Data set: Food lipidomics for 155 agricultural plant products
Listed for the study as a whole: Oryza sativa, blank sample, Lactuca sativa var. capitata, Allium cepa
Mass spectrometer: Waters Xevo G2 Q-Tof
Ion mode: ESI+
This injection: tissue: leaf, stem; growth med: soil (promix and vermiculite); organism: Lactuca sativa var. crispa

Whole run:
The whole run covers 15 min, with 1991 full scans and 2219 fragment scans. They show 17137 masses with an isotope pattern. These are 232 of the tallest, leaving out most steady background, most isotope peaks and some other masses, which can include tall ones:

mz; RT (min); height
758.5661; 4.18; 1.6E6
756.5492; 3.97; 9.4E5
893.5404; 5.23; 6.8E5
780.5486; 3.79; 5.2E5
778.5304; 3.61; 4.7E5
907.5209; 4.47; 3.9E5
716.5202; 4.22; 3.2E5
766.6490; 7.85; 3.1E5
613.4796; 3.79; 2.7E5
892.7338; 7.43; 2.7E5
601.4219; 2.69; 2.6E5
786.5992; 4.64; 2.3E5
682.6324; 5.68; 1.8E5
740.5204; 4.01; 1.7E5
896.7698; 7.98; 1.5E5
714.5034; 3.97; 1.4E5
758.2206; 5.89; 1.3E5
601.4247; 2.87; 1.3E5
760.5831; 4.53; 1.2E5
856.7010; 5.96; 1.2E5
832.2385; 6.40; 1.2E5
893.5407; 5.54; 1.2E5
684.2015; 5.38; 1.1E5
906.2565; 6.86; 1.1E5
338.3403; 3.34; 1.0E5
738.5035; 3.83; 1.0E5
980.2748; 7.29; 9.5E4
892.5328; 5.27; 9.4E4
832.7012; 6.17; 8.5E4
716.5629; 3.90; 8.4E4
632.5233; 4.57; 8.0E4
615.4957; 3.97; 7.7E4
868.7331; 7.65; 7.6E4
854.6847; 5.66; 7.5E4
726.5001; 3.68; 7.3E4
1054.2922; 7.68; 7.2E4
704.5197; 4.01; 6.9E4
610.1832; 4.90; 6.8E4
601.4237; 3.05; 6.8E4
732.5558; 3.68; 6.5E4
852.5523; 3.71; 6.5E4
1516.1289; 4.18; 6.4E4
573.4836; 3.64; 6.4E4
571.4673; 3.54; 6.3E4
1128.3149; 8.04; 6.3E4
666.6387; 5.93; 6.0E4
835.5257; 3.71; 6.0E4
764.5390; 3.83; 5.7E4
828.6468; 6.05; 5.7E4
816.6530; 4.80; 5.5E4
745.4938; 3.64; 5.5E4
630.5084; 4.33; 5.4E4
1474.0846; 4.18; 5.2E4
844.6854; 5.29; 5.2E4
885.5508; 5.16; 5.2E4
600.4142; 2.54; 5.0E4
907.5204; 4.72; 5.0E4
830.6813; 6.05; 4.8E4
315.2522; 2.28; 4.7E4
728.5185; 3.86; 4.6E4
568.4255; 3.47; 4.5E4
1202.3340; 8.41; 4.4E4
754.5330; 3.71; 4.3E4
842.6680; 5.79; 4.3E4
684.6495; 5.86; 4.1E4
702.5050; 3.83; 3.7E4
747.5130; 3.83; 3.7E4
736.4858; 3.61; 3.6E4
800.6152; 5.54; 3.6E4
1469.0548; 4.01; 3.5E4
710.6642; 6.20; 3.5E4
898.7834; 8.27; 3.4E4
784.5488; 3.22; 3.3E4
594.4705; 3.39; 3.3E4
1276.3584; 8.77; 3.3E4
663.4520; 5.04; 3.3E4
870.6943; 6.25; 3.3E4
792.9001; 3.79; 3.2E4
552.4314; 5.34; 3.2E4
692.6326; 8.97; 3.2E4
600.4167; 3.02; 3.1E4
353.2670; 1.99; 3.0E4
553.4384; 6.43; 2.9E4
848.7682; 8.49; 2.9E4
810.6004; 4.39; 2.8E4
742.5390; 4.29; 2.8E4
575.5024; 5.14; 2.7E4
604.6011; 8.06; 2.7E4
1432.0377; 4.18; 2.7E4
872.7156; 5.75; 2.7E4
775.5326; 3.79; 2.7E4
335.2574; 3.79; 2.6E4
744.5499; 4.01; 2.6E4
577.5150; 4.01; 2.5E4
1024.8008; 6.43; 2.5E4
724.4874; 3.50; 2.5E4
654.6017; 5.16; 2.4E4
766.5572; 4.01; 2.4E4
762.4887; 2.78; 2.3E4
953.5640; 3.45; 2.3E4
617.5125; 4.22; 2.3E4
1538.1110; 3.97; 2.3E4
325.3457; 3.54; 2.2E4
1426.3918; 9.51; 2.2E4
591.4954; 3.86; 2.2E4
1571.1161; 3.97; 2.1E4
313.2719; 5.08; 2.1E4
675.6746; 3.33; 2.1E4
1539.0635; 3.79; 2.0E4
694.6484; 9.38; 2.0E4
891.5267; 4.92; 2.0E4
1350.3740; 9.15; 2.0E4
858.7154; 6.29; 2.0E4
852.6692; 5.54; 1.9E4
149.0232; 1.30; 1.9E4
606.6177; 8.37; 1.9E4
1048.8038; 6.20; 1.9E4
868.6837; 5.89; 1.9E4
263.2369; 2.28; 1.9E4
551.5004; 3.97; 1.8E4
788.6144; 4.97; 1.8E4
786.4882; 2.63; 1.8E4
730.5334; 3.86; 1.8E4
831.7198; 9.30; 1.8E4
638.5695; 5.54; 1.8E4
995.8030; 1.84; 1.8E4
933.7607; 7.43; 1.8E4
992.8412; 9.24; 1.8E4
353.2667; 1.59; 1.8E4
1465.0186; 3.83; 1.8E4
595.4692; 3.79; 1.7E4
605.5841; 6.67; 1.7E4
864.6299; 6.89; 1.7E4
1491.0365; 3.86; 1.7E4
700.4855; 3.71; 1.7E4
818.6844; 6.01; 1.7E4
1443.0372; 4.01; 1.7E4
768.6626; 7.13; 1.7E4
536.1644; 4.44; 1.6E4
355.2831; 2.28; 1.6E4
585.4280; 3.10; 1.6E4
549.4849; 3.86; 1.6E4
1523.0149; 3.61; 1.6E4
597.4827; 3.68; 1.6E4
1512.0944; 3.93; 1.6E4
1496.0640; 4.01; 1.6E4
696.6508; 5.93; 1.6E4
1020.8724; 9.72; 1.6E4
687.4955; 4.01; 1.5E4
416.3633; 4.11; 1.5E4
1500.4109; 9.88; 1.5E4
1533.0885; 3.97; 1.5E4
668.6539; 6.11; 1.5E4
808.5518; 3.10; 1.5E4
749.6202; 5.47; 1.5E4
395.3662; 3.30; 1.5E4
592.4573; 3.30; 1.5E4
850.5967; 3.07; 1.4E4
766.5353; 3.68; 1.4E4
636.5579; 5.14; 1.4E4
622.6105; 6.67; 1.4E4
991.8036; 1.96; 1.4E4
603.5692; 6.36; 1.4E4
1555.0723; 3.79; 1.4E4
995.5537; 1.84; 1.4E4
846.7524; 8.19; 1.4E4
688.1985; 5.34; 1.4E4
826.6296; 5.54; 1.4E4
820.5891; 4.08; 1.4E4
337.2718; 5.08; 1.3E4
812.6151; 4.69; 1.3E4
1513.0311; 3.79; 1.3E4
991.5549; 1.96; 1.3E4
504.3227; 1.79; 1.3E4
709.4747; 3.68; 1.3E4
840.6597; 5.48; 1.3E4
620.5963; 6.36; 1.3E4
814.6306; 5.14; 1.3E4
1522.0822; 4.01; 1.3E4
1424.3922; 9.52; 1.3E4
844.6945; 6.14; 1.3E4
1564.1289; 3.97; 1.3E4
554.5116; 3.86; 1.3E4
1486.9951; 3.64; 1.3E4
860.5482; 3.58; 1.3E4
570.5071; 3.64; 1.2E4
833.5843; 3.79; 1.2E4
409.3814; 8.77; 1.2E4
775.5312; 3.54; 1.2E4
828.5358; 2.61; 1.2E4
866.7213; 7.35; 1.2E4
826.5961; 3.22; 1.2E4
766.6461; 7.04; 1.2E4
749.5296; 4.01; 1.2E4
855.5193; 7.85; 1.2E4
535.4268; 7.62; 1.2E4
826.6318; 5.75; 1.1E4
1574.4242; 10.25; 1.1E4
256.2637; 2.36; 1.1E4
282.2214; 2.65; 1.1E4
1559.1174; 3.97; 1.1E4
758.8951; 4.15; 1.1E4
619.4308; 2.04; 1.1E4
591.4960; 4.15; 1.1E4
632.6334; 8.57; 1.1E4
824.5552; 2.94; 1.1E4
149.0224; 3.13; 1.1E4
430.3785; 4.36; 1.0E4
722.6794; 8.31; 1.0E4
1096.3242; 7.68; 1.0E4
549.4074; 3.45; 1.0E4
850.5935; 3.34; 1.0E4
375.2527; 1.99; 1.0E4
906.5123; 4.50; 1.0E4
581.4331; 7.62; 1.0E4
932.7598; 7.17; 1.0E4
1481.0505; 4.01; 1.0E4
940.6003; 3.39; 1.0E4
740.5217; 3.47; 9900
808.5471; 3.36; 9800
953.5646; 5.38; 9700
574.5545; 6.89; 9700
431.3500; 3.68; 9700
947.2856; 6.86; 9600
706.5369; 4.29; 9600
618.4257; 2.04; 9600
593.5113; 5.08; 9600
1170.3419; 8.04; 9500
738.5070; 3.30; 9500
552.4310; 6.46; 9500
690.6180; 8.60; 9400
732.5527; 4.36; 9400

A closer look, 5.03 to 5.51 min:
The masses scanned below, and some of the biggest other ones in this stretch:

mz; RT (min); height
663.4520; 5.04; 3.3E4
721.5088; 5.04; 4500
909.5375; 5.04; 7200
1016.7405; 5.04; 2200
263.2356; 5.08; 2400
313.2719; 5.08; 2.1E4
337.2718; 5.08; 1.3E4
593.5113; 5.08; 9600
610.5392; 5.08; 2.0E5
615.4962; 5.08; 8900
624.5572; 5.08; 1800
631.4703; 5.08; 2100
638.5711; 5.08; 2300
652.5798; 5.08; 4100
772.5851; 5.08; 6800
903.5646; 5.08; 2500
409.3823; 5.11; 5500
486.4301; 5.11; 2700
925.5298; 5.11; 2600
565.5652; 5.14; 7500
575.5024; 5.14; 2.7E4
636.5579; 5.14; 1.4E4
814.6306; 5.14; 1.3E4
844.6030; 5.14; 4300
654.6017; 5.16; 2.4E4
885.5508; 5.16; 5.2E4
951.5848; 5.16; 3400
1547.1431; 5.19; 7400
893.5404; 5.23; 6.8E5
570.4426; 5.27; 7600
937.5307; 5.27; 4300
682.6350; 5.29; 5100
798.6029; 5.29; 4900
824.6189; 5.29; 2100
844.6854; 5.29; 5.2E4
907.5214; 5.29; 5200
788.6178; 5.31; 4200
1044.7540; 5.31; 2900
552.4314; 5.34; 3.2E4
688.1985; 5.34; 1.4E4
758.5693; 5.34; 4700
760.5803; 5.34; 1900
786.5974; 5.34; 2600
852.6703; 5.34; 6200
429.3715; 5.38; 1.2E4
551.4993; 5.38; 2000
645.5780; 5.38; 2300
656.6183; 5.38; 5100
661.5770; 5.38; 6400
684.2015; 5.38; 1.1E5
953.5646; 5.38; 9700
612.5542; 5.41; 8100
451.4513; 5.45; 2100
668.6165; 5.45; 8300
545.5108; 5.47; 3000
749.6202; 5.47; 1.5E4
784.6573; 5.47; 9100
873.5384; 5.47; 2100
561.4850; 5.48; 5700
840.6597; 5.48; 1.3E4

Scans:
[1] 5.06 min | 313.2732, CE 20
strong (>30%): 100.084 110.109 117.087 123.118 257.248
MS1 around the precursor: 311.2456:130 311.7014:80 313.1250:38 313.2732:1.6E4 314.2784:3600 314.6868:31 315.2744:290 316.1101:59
Ion formula C19H37O3+; adduct and structure open. May be an in-source fragment.

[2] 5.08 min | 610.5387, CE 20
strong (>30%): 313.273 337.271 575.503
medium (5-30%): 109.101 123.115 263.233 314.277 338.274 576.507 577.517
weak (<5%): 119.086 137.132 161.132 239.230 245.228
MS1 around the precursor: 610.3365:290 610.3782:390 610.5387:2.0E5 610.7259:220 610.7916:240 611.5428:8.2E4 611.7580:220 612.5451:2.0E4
diacylglycerol; DG 16:0_18:2; C37H68O5; [M+NH4]+.

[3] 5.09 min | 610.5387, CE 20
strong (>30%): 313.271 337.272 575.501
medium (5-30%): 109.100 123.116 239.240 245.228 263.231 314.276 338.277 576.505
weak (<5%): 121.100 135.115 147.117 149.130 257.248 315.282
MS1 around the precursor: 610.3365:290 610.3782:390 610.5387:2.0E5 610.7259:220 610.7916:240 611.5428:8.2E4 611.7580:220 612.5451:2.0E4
The fragments point to diacylglycerol: DG 16:0_18:2, C37H68O5, [M+NH4]+. Double-bond positions are not determined.

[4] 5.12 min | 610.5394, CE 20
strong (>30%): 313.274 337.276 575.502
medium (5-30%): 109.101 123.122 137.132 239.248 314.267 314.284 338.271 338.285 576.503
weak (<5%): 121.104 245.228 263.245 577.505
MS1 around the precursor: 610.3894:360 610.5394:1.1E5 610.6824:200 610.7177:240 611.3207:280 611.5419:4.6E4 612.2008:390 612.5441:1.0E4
Ion formula C37H72NO5+; adduct and structure open. Class: Glycerolipids.

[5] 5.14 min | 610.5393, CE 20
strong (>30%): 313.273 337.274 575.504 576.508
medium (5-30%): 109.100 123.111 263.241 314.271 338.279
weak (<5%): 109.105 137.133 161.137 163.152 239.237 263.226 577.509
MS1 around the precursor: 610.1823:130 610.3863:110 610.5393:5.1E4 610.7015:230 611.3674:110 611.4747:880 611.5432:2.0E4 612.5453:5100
Lipid: DG 16:0_18:2 (C37H68O5, [M+NH4]+).

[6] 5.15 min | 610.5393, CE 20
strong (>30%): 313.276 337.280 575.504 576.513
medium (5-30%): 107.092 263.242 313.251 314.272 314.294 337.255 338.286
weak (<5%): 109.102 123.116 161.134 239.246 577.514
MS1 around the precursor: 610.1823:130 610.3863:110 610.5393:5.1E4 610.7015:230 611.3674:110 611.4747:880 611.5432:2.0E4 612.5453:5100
Ion formula C37H72NO5+; adduct and structure open. Class: Glycerolipids.

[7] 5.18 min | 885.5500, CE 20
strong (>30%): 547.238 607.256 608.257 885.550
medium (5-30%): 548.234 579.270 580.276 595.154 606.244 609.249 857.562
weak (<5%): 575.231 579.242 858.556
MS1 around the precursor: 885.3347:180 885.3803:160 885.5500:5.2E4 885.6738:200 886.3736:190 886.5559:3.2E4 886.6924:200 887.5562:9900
Ion C55H73N4O6+, likely [M+H]+ of C55H72N4O6; structure open. Class: Tetrapyrroles and derivatives.

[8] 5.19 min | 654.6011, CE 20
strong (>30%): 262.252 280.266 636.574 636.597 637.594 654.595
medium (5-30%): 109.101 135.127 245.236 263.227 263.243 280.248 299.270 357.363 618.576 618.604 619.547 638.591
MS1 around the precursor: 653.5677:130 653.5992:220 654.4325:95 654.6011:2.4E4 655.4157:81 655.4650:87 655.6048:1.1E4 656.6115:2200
Ion C40H80NO5+, likely [M+H]+ of C40H79NO5; structure open. This scan alone may not settle the call.

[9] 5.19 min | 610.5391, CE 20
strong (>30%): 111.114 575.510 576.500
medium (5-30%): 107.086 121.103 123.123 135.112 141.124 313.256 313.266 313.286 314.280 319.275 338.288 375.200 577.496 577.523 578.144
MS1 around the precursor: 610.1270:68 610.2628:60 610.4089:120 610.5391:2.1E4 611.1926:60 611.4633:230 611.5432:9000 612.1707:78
Tentative composition C37H72NO5+. This scan alone may not settle the call.

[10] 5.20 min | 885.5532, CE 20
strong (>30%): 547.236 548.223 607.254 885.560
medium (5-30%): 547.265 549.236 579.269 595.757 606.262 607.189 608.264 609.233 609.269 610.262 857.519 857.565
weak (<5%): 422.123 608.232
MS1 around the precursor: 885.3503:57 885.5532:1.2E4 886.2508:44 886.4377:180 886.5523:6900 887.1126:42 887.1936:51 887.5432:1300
Ion C55H73N4O6+, likely [M+H]+ of C55H72N4O6; structure open. Class: Tetrapyrroles and derivatives. This scan alone may not settle the call.

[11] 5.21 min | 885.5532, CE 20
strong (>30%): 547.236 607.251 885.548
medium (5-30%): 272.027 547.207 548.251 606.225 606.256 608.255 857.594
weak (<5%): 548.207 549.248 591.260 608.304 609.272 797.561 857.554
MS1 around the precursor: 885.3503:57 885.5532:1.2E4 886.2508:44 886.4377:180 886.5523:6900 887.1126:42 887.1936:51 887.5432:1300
Ion C55H73N4O6+, likely [M+H]+ of C55H72N4O6; structure open. Class: Tetrapyrroles and derivatives. This scan alone may not settle the call.

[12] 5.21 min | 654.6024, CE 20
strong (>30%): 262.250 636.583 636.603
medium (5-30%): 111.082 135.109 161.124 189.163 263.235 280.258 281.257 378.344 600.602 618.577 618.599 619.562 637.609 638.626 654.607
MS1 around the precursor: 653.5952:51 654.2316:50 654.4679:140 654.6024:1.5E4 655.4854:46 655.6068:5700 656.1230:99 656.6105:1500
Tentative composition C40H80NO5+. Much of the strong signal is not assigned to this ion.

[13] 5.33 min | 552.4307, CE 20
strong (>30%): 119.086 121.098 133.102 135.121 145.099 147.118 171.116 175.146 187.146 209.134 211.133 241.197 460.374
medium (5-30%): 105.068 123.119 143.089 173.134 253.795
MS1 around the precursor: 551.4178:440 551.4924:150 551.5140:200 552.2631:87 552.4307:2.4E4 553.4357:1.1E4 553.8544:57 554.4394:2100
Low-mass fragments fit 147.118 C11H15+, 133.102 C10H13+, 119.086 C9H11+.

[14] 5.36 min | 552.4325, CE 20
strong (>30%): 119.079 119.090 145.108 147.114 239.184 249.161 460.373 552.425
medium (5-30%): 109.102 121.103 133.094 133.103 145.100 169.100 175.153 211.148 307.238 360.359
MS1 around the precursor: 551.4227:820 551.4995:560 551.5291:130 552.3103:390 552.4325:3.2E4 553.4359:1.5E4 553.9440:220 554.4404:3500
Low-mass fragments fit 109.102 C8H13+.

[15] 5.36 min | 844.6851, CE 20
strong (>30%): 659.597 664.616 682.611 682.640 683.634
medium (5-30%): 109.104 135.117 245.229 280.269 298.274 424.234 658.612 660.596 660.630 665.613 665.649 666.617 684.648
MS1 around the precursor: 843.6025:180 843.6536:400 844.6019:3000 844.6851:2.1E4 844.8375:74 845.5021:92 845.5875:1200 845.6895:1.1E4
Likely the lipid HexCer 42:1;O4 (C48H93NO10, [M+H]+).

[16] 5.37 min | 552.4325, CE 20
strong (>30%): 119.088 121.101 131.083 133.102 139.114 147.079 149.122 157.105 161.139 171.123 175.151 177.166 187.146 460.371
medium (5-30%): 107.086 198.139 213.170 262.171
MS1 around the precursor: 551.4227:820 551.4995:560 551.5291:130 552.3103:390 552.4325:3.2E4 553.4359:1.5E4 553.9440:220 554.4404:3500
Low-mass fragments fit 161.139 C6H17N4O+, 133.102 C10H13+, 121.101 C9H13+, 107.086 C8H11+.

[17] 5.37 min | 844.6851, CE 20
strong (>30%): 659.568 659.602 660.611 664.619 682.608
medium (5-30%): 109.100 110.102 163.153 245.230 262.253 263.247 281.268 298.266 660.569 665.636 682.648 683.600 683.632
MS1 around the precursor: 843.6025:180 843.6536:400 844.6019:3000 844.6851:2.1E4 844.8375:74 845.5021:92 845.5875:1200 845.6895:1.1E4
Mass differences fit C6H12O6 to 664.619. Tentative composition C48H94NO10+.

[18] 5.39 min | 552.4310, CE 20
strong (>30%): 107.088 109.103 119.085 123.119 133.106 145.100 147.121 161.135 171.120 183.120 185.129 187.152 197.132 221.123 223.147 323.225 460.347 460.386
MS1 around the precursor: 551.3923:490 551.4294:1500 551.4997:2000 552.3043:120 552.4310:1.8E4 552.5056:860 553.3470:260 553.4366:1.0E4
Low-mass fragments fit 119.085 C9H11+.

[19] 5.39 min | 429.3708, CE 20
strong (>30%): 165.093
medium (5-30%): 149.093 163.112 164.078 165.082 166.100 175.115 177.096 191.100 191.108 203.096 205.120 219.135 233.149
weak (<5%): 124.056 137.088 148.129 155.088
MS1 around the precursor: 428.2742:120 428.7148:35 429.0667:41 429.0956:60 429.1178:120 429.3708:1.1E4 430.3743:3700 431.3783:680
Ion formula C29H49O2+; adduct and structure open. Much of the strong signal is not assigned to this ion.

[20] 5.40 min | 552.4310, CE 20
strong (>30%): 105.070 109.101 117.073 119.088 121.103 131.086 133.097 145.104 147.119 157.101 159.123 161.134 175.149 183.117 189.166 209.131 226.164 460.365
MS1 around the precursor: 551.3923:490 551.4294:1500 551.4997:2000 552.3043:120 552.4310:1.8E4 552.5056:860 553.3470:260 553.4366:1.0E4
Low-mass fragments fit 157.101 C12H13+, 131.086 C10H11+, 121.103 C9H13+, 109.101 C8H13+, 105.070 C8H9+.

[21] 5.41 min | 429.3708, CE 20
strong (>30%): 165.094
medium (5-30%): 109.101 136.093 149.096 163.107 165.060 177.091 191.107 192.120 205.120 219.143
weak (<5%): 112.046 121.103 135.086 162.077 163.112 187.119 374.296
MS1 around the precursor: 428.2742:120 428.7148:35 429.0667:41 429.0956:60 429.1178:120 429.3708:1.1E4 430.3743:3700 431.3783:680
Ion formula C29H49O2+; adduct and structure open. Much of the strong signal is not assigned to this ion.

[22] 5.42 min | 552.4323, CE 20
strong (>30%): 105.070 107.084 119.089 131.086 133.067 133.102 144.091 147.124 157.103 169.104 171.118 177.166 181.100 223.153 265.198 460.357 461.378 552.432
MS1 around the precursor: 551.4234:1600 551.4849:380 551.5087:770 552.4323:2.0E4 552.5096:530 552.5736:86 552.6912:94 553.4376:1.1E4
Low-mass fragments fit 147.124 C5H15N4O+, 133.102 C10H13+, 131.086 C10H11+, 105.070 C8H9+.

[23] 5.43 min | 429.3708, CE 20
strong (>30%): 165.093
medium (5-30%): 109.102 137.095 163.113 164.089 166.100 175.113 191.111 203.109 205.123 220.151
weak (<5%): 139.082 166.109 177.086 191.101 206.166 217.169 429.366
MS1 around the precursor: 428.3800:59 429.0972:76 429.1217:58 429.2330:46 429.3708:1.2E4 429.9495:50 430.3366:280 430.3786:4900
Ion formula C29H49O2+; adduct and structure open.

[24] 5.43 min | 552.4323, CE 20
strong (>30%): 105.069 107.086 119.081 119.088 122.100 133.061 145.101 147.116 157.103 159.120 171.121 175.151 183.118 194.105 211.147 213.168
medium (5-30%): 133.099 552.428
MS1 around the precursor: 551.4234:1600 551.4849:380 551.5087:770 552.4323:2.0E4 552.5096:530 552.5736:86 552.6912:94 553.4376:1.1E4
Low-mass fragments fit 145.101 C11H13+, 119.081 C4H11N2O2+, 107.086 C8H11+.

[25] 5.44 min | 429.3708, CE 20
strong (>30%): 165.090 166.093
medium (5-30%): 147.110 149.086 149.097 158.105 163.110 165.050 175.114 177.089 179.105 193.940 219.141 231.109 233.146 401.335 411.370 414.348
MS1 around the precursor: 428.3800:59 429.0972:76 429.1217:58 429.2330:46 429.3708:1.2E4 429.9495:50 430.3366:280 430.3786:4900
Tentative composition C29H49O2+. Much of the strong signal is not assigned to this ion.

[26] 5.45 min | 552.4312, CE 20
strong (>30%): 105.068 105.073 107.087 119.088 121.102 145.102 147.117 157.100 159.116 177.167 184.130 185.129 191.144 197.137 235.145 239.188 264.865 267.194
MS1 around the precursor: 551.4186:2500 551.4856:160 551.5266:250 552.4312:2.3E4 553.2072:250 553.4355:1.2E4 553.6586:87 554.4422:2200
Low-mass fragments fit 147.117 C11H15+, 145.102 C11H13+, 121.102 C9H13+, 107.087 C8H11+.

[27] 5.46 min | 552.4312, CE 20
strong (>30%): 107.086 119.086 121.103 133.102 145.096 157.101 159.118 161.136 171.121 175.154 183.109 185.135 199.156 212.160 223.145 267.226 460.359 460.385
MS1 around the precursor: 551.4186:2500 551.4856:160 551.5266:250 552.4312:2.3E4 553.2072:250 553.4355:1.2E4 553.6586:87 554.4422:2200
Low-mass fragments fit 157.101 C12H13+, 145.096 C6H13N2O2+, 133.102 C10H13+, 119.086 C9H11+, 107.086 C8H11+.

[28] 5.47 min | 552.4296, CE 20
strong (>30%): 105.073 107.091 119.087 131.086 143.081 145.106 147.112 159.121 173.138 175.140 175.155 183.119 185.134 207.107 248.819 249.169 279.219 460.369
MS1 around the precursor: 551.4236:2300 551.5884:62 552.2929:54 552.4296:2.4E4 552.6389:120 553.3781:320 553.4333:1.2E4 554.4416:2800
Low-mass fragments fit 147.112 C6H15N2O2+, 131.086 C10H11+.

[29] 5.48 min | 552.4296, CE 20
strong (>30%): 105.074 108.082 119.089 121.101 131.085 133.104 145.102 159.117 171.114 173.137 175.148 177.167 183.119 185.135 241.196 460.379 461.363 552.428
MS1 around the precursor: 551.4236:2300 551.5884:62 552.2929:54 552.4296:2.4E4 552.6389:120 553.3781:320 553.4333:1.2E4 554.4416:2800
Low-mass fragments fit 159.117 C12H15+, 145.102 C11H13+, 131.085 C10H11+, 121.101 C9H13+.

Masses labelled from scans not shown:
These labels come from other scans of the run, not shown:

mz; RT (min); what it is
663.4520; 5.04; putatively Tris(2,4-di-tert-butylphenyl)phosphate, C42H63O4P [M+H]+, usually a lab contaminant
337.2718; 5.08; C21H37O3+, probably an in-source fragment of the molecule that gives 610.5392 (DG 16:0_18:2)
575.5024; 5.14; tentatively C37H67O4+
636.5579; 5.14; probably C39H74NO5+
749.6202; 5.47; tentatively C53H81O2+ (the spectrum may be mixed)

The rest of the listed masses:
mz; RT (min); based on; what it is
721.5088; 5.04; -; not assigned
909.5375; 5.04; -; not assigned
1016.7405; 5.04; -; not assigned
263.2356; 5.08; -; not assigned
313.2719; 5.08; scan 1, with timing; C19H37O3+, probably an in-source fragment of the molecule that gives 610.5392 (DG 16:0_18:2)
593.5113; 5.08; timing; probably [M+H]+ of the molecule that gives 610.5392 (DG 16:0_18:2)
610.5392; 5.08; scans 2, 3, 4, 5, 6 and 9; DG 16:0_18:2, C37H68O5 [M+NH4]+
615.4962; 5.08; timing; probably [M+Na]+ of the molecule that gives 610.5392 (DG 16:0_18:2)
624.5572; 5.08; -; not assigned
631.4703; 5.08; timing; probably [M+K]+ of the molecule that gives 610.5392 (DG 16:0_18:2)
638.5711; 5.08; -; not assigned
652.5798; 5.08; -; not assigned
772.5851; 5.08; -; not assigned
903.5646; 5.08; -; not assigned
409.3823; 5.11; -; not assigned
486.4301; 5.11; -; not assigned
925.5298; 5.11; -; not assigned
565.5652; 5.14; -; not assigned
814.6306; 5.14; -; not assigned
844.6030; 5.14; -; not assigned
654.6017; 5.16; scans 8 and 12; probably C40H79NO5 [M+H]+
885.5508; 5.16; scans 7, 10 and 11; probably C55H72N4O6 [M+H]+
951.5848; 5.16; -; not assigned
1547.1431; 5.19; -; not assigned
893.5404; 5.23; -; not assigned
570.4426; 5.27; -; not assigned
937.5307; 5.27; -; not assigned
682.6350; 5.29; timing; probably an in-source fragment of the molecule that gives 844.6854 (likely HexCer 42:1;O4)
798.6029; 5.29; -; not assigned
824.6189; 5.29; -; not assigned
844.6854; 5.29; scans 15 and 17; likely HexCer 42:1;O4, C48H93NO10 [M+H]+
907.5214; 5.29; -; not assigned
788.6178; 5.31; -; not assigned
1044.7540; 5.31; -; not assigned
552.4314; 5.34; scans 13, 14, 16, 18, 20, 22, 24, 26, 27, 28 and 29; not assigned
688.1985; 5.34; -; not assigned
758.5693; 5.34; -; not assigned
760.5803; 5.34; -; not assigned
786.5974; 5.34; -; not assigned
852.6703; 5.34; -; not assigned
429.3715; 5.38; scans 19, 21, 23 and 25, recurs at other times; probably C29H49O2+ (the spectrum may be mixed) (perhaps background, or a peak's tail)
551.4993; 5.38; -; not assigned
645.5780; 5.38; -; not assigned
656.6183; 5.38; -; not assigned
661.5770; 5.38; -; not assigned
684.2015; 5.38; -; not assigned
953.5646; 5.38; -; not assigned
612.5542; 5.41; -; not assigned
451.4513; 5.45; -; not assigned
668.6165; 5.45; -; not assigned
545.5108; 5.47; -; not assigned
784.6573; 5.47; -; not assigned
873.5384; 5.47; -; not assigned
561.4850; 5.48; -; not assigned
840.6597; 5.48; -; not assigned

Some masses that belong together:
- At 5.08 min, 6 masses probably come from one molecule, DG 16:0_18:2 (C37H68O5): 610.5392 [M+NH4]+, 593.5113 [M+H]+, 615.4962 [M+Na]+, 631.4703 [M+K]+, 313.2719 fragment and 337.2718 fragment.
- At 5.29 min, 2 masses probably come from one molecule, likely HexCer 42:1;O4 (C48H93NO10): 844.6854 [M+H]+ and 682.6350 fragment.